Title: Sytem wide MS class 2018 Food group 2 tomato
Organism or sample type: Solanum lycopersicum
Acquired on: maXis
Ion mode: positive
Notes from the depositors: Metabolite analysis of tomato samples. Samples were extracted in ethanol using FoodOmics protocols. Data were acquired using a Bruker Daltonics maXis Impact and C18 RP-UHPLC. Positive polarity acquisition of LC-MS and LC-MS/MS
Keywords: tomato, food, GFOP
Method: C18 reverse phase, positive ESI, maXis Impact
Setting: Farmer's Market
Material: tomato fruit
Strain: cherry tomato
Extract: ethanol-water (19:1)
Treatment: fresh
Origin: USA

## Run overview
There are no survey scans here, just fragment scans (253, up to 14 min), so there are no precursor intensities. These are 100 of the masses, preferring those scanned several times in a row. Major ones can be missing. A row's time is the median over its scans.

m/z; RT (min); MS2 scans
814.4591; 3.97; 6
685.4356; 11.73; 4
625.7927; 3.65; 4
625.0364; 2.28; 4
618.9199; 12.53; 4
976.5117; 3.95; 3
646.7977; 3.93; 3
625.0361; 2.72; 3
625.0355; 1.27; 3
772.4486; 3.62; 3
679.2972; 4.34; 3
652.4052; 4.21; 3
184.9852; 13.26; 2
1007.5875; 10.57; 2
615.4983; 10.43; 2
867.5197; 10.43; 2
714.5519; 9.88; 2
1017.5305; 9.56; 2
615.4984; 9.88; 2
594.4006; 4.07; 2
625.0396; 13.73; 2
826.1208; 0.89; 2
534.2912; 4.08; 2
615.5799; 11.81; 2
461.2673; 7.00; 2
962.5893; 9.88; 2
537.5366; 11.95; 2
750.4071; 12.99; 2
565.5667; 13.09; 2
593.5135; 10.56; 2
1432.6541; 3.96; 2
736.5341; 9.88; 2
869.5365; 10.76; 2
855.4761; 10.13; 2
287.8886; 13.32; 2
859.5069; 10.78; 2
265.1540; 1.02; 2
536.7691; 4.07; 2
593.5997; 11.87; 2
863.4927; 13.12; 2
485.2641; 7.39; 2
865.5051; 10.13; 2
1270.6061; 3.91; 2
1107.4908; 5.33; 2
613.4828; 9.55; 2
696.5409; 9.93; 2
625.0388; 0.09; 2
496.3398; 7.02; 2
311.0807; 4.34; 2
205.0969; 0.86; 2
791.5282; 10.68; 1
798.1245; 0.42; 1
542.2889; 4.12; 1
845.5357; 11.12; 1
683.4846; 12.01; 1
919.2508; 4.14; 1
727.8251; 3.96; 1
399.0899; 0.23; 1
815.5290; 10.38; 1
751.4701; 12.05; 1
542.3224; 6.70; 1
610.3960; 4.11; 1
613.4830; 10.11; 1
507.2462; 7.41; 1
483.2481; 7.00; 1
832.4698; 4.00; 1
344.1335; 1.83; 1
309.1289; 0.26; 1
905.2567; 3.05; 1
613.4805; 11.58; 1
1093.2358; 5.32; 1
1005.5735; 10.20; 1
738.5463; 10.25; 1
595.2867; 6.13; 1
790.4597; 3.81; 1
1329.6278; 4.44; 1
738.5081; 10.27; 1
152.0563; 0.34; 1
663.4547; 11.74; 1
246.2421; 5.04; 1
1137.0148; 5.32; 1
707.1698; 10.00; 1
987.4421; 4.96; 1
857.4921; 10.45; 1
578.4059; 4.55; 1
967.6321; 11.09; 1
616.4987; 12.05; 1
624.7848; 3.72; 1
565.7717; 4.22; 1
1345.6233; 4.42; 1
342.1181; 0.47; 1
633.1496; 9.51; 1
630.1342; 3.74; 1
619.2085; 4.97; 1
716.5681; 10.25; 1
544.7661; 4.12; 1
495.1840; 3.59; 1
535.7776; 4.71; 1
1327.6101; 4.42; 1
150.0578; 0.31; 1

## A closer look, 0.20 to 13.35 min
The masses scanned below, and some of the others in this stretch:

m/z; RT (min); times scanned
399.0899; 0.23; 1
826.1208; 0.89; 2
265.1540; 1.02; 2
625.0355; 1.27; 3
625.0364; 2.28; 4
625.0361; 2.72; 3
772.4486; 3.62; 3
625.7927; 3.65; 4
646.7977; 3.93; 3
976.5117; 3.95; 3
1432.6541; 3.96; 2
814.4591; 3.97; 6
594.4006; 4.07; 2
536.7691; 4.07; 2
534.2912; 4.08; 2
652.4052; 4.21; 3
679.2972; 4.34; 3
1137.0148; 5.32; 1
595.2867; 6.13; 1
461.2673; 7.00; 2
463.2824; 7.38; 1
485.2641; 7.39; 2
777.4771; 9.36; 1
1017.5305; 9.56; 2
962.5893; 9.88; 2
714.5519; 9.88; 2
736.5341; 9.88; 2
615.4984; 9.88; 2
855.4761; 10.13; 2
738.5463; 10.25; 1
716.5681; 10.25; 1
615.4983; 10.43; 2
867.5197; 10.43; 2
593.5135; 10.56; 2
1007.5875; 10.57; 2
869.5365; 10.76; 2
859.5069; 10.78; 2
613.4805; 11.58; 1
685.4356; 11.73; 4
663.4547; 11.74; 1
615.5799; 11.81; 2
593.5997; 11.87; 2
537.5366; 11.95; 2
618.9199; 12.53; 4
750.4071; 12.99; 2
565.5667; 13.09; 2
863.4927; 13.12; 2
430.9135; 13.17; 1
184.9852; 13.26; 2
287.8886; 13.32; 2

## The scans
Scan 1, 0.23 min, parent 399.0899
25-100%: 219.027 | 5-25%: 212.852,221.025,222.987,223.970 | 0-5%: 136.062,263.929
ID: Precursor loses C6H12O6 to 219.027.

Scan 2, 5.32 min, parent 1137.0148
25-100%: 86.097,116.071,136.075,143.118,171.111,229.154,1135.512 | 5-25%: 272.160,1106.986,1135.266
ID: Low-mass fragments fit 143.118 C7H15N2O+, 116.071 C5H10NO2+, 86.097 C5H12N+. Commonly read as 86.097 (leucine or isoleucine immonium), though other structures fit.

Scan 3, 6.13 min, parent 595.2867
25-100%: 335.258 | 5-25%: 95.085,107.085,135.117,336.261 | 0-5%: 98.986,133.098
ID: A weak lead: LPI 18:3, C27H47O12P, [M+H]+.
Assigned peaks:
95.085 C7H11+
107.085 C8H11+
135.117 C10H15+
335.258 C21H35O3+

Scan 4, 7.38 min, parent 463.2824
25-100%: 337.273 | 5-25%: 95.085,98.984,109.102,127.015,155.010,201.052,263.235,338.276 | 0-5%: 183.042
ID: [M+H]+ of C23H43O7P; a weak lead is CCCCCC=CCC=CCCCCCCCC(=O)OCC(O)COP(=O)(O)OCC or something close to it. Likely class: Glycerophospholipids.
Chance of each structure for C23H43O7P [M+H]+:
CCCCCC=CCC=CCCCCCCCC(=O)OCC(O)COP(=O)(O)OCC (41%)
CCCCCC=CCC=CCCCCCCCC(=O)OC(CO)COP(=O)(O)OCC (in silico) (5%)
not listed (54%)
Assigned peaks:
95.085 C7H11+
98.984 H4O4P+
109.102 C8H13+
127.015 C2H8O4P+
155.010 C3H8O5P+
183.042 C5H12O5P+
201.052 C5H14O6P+
337.273 C21H37O3+

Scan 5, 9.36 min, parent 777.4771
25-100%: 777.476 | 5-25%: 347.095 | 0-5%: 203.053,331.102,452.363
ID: Best ion formula, uncertain: C41H70NaO12+.
Assigned peaks:
203.053 C6H12NaO6+
331.102 C14H19O9+
777.476 C41H70NaO12+ precursor

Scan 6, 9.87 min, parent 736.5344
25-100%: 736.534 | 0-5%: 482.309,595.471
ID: Best ion formula, uncertain: C40H75NNaO9+. This scan alone may not settle the call.

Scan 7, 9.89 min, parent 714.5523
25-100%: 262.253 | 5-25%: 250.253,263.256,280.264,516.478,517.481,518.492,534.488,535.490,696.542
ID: A weak lead: HexCer 34:2;O3, C40H75NO9, [M+H]+.
Assigned peaks:
250.253 C17H32N+
262.253 C18H32N+
280.264 C18H34NO+
516.478 C34H62NO2+
518.492 C34H64NO2+
534.488 C34H64NO3+
696.542 C40H74NO8+ loss of H2O

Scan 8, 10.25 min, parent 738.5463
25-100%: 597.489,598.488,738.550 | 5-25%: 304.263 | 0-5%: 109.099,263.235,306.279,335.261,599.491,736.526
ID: A weak lead: HexCer 34:1;O3, C40H77NO9, [M+Na]+. Another ion of the same compound would help confirm this.
Assigned peaks:
304.263 C20H34NO+
306.279 C20H36NO+
597.489 C39H65O4+
738.550 C40H77NNaO9+ precursor

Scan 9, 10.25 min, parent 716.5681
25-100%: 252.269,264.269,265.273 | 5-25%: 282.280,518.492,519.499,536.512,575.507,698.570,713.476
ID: Appears at about the same time as scan 8, and the two masses fit one molecule, C40H77NO9, as [M+Na]+ there and [M+H]+ here. A weak lead: HexCer 34:1;O3, C40H77NO9, [M+H]+.
Assigned peaks:
252.269 C17H34N+
264.269 C18H34N+
282.280 C18H36NO+
518.492 C34H64NO2+

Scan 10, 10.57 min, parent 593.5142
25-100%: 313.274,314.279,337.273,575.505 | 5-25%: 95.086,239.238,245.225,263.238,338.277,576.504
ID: Best ion formula, uncertain: C37H69O5+.
Assigned peaks:
95.086 C7H11+
239.238 C16H31O+
245.225 C18H29+
263.238 C18H31O+
313.274 C19H37O3+
337.273 C21H37O3+
575.505 C37H67O4+ loss of H2O

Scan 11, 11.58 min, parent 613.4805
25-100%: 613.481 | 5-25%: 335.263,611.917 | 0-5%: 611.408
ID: Best ion formula, uncertain: C37H66NaO5+.

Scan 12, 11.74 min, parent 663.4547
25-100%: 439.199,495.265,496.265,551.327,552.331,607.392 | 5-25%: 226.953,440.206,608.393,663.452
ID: Neutral formula C42H63O4P ([M+H]+); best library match Tris(2,4-di-tert-butylphenyl)phosphate, SMILES CC(C)(C)c1ccc(OP(=O)(Oc2ccc(C(C)(C)C)cc2C(C)(C)C)Oc2ccc(C(C)(C)C)cc2C(C)(C)C)c(C(C)(C)C)c1. Class: Organic acids and derivatives > Organic phosphoric acids and derivatives.
Assigned peaks:
495.265 C30H40O4P+
551.327 C34H48O4P+
607.392 C38H56O4P+ loss of C4H8
663.452 C42H64O4P+ precursor

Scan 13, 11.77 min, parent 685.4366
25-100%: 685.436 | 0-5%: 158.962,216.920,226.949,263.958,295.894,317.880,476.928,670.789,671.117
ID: Appears at about the same time as scan 12, and together they fit one molecule, C42H63O4P, as [M+H]+ there and [M+Na]+ here. That would make the ion C42H63NaO4P+.

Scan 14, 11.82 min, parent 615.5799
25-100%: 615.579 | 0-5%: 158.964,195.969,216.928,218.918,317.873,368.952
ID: The ion is C38H76N2NaO2+. Another ion of the same compound would help confirm this.

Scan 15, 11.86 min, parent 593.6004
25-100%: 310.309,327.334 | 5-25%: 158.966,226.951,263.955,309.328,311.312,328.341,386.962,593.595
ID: [M+H]+ of C38H76N2O2; a weak lead is CCCCCCCCCCCCCCCCCC(=O)NCCNC(=O)CCCCCCCCCCCCCCCCC or something close to it. This scan alone may not settle the call.
Assigned peaks:
310.309 C20H40NO+
593.595 C38H77N2O2+ precursor

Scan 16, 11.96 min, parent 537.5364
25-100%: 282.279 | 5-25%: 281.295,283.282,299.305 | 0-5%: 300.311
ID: [M+H]+ of C34H68N2O2; a weak lead is N-[2-(hexadecanoylamino)ethyl]hexadecanamide, CCCCCCCCCCCCCCCC(=O)NCCNC(=O)CCCCCCCCCCCCCCC or something close to it. Likely class: Fatty Acyls.
Assigned peaks:
281.295 C18H37N2+
282.279 C18H36NO+
299.305 C18H39N2O+

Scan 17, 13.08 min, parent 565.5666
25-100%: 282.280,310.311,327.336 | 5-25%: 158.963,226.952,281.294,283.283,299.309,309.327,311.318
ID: Likely N-[2-(hexadecanoylamino)ethyl]octadecanamide, CCCCCCCCCCCCCCCCCC(=O)NCCNC(=O)CCCCCCCCCCCCCCC or a close isomer (C36H72N2O2, [M+H]+).
Assigned peaks:
281.294 C18H37N2+
282.280 C18H36NO+
309.327 C20H41N2+
310.311 C20H40NO+
327.336 C20H43N2O+

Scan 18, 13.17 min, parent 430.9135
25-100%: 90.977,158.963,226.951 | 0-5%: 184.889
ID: Reads as salt cluster ion.

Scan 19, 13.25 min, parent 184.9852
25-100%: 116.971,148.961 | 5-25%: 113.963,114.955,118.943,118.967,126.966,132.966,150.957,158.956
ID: Reads as inorganic or metal-containing ion.

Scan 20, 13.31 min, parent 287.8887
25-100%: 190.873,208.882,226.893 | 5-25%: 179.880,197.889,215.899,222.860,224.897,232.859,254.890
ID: Reads as inorganic or metal-containing ion.

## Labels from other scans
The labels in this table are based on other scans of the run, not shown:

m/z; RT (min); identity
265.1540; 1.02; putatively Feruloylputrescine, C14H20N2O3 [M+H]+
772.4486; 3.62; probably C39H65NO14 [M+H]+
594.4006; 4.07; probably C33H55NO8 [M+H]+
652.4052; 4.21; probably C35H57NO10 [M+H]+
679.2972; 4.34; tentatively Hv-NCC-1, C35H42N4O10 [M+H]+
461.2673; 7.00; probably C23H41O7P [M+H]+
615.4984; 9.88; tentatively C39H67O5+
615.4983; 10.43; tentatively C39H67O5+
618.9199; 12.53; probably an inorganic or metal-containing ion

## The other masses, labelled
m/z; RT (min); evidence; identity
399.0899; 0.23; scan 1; unknown
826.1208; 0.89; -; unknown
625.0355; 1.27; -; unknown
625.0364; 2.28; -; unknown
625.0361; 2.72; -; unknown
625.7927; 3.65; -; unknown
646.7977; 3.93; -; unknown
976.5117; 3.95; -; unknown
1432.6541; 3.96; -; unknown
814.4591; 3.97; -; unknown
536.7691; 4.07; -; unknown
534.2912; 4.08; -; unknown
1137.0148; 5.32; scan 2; unknown
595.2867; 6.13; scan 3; tentatively LPI 18:3, C27H47O12P [M+H]+
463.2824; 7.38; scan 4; tentatively CCCCCC=CCC=CCCCCCCCC(=O)OCC(O)COP(=O)(O)OCC or an isomer, C23H43O7P [M+H]+
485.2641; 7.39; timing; probably [M+Na]+ of the molecule that gives 463.2824 (tentatively CCCCCC=CCC=CCCCCCCCC(=O)OCC(O)COP(=O)(O)OCC or an isomer)
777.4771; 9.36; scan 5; tentatively C41H70NaO12+
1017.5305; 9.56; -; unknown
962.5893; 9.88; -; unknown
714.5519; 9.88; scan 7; tentatively HexCer 34:2;O3, C40H75NO9 [M+H]+
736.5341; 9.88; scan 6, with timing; probably [M+Na]+ of the molecule that gives 714.5519 (tentatively HexCer 34:2;O3)
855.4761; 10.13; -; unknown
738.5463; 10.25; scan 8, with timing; probably [M+Na]+ of the molecule that gives 716.5681 (tentatively HexCer 34:1;O3)
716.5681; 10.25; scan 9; tentatively HexCer 34:1;O3, C40H77NO9 [M+H]+
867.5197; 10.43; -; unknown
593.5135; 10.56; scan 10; tentatively C37H69O5+
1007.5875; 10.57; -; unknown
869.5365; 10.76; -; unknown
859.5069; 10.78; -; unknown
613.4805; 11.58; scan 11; tentatively C37H66NaO5+
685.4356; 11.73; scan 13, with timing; probably [M+Na]+ of the molecule that gives 663.4547 (putatively Tris(2,4-di-tert-butylphenyl)phosphate), usually a lab contaminant
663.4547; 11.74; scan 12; putatively Tris(2,4-di-tert-butylphenyl)phosphate, C42H63O4P [M+H]+, usually a lab contaminant
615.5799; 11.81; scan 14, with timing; probably [M+Na]+ of the molecule that gives 593.5997 (C38H76N2O2), usually a lab contaminant
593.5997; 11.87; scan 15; tentatively CCCCCCCCCCCCCCCCCC(=O)NCCNC(=O)CCCCCCCCCCCCCCCCC or an isomer, C38H76N2O2 [M+H]+, usually a lab contaminant
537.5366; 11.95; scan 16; tentatively N-[2-(hexadecanoylamino)ethyl]hexadecanamide or an isomer, C34H68N2O2 [M+H]+, usually a lab contaminant
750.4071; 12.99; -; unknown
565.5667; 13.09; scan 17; likely N-[2-(hexadecanoylamino)ethyl]octadecanamide or an isomer, C36H72N2O2 [M+H]+, usually a lab contaminant
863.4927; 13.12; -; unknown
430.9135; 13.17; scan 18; probably a salt cluster ion
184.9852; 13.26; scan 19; probably an inorganic or metal-containing ion
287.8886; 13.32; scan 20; probably an inorganic or metal-containing ion

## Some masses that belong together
- At 7.38 min, 2 masses probably come from one molecule, tentatively CCCCCC=CCC=CCCCCCCCC(=O)OCC(O)COP(=O)(O)OCC or an isomer (C23H43O7P): 463.2824 [M+H]+ and 485.2641 [M+Na]+.
- At 9.88 min, 2 masses probably come from one molecule, tentatively HexCer 34:2;O3 (C40H75NO9): 714.5519 [M+H]+ and 736.5341 [M+Na]+.
- At 10.25 min, 2 masses probably come from one molecule, tentatively HexCer 34:1;O3 (C40H77NO9): 716.5681 [M+H]+ and 738.5463 [M+Na]+.
- At 11.74 min, 2 masses probably come from one molecule, putatively Tris(2,4-di-tert-butylphenyl)phosphate (C42H63O4P), usually a lab contaminant: 663.4547 [M+H]+ and 685.4356 [M+Na]+.
- At 11.87 min, 2 masses probably come from one molecule, tentatively CCCCCCCCCCCCCCCCCC(=O)NCCNC(=O)CCCCCCCCCCCCCCCCC or an isomer (C38H76N2O2), usually a lab contaminant: 593.5997 [M+H]+ and 615.5799 [M+Na]+.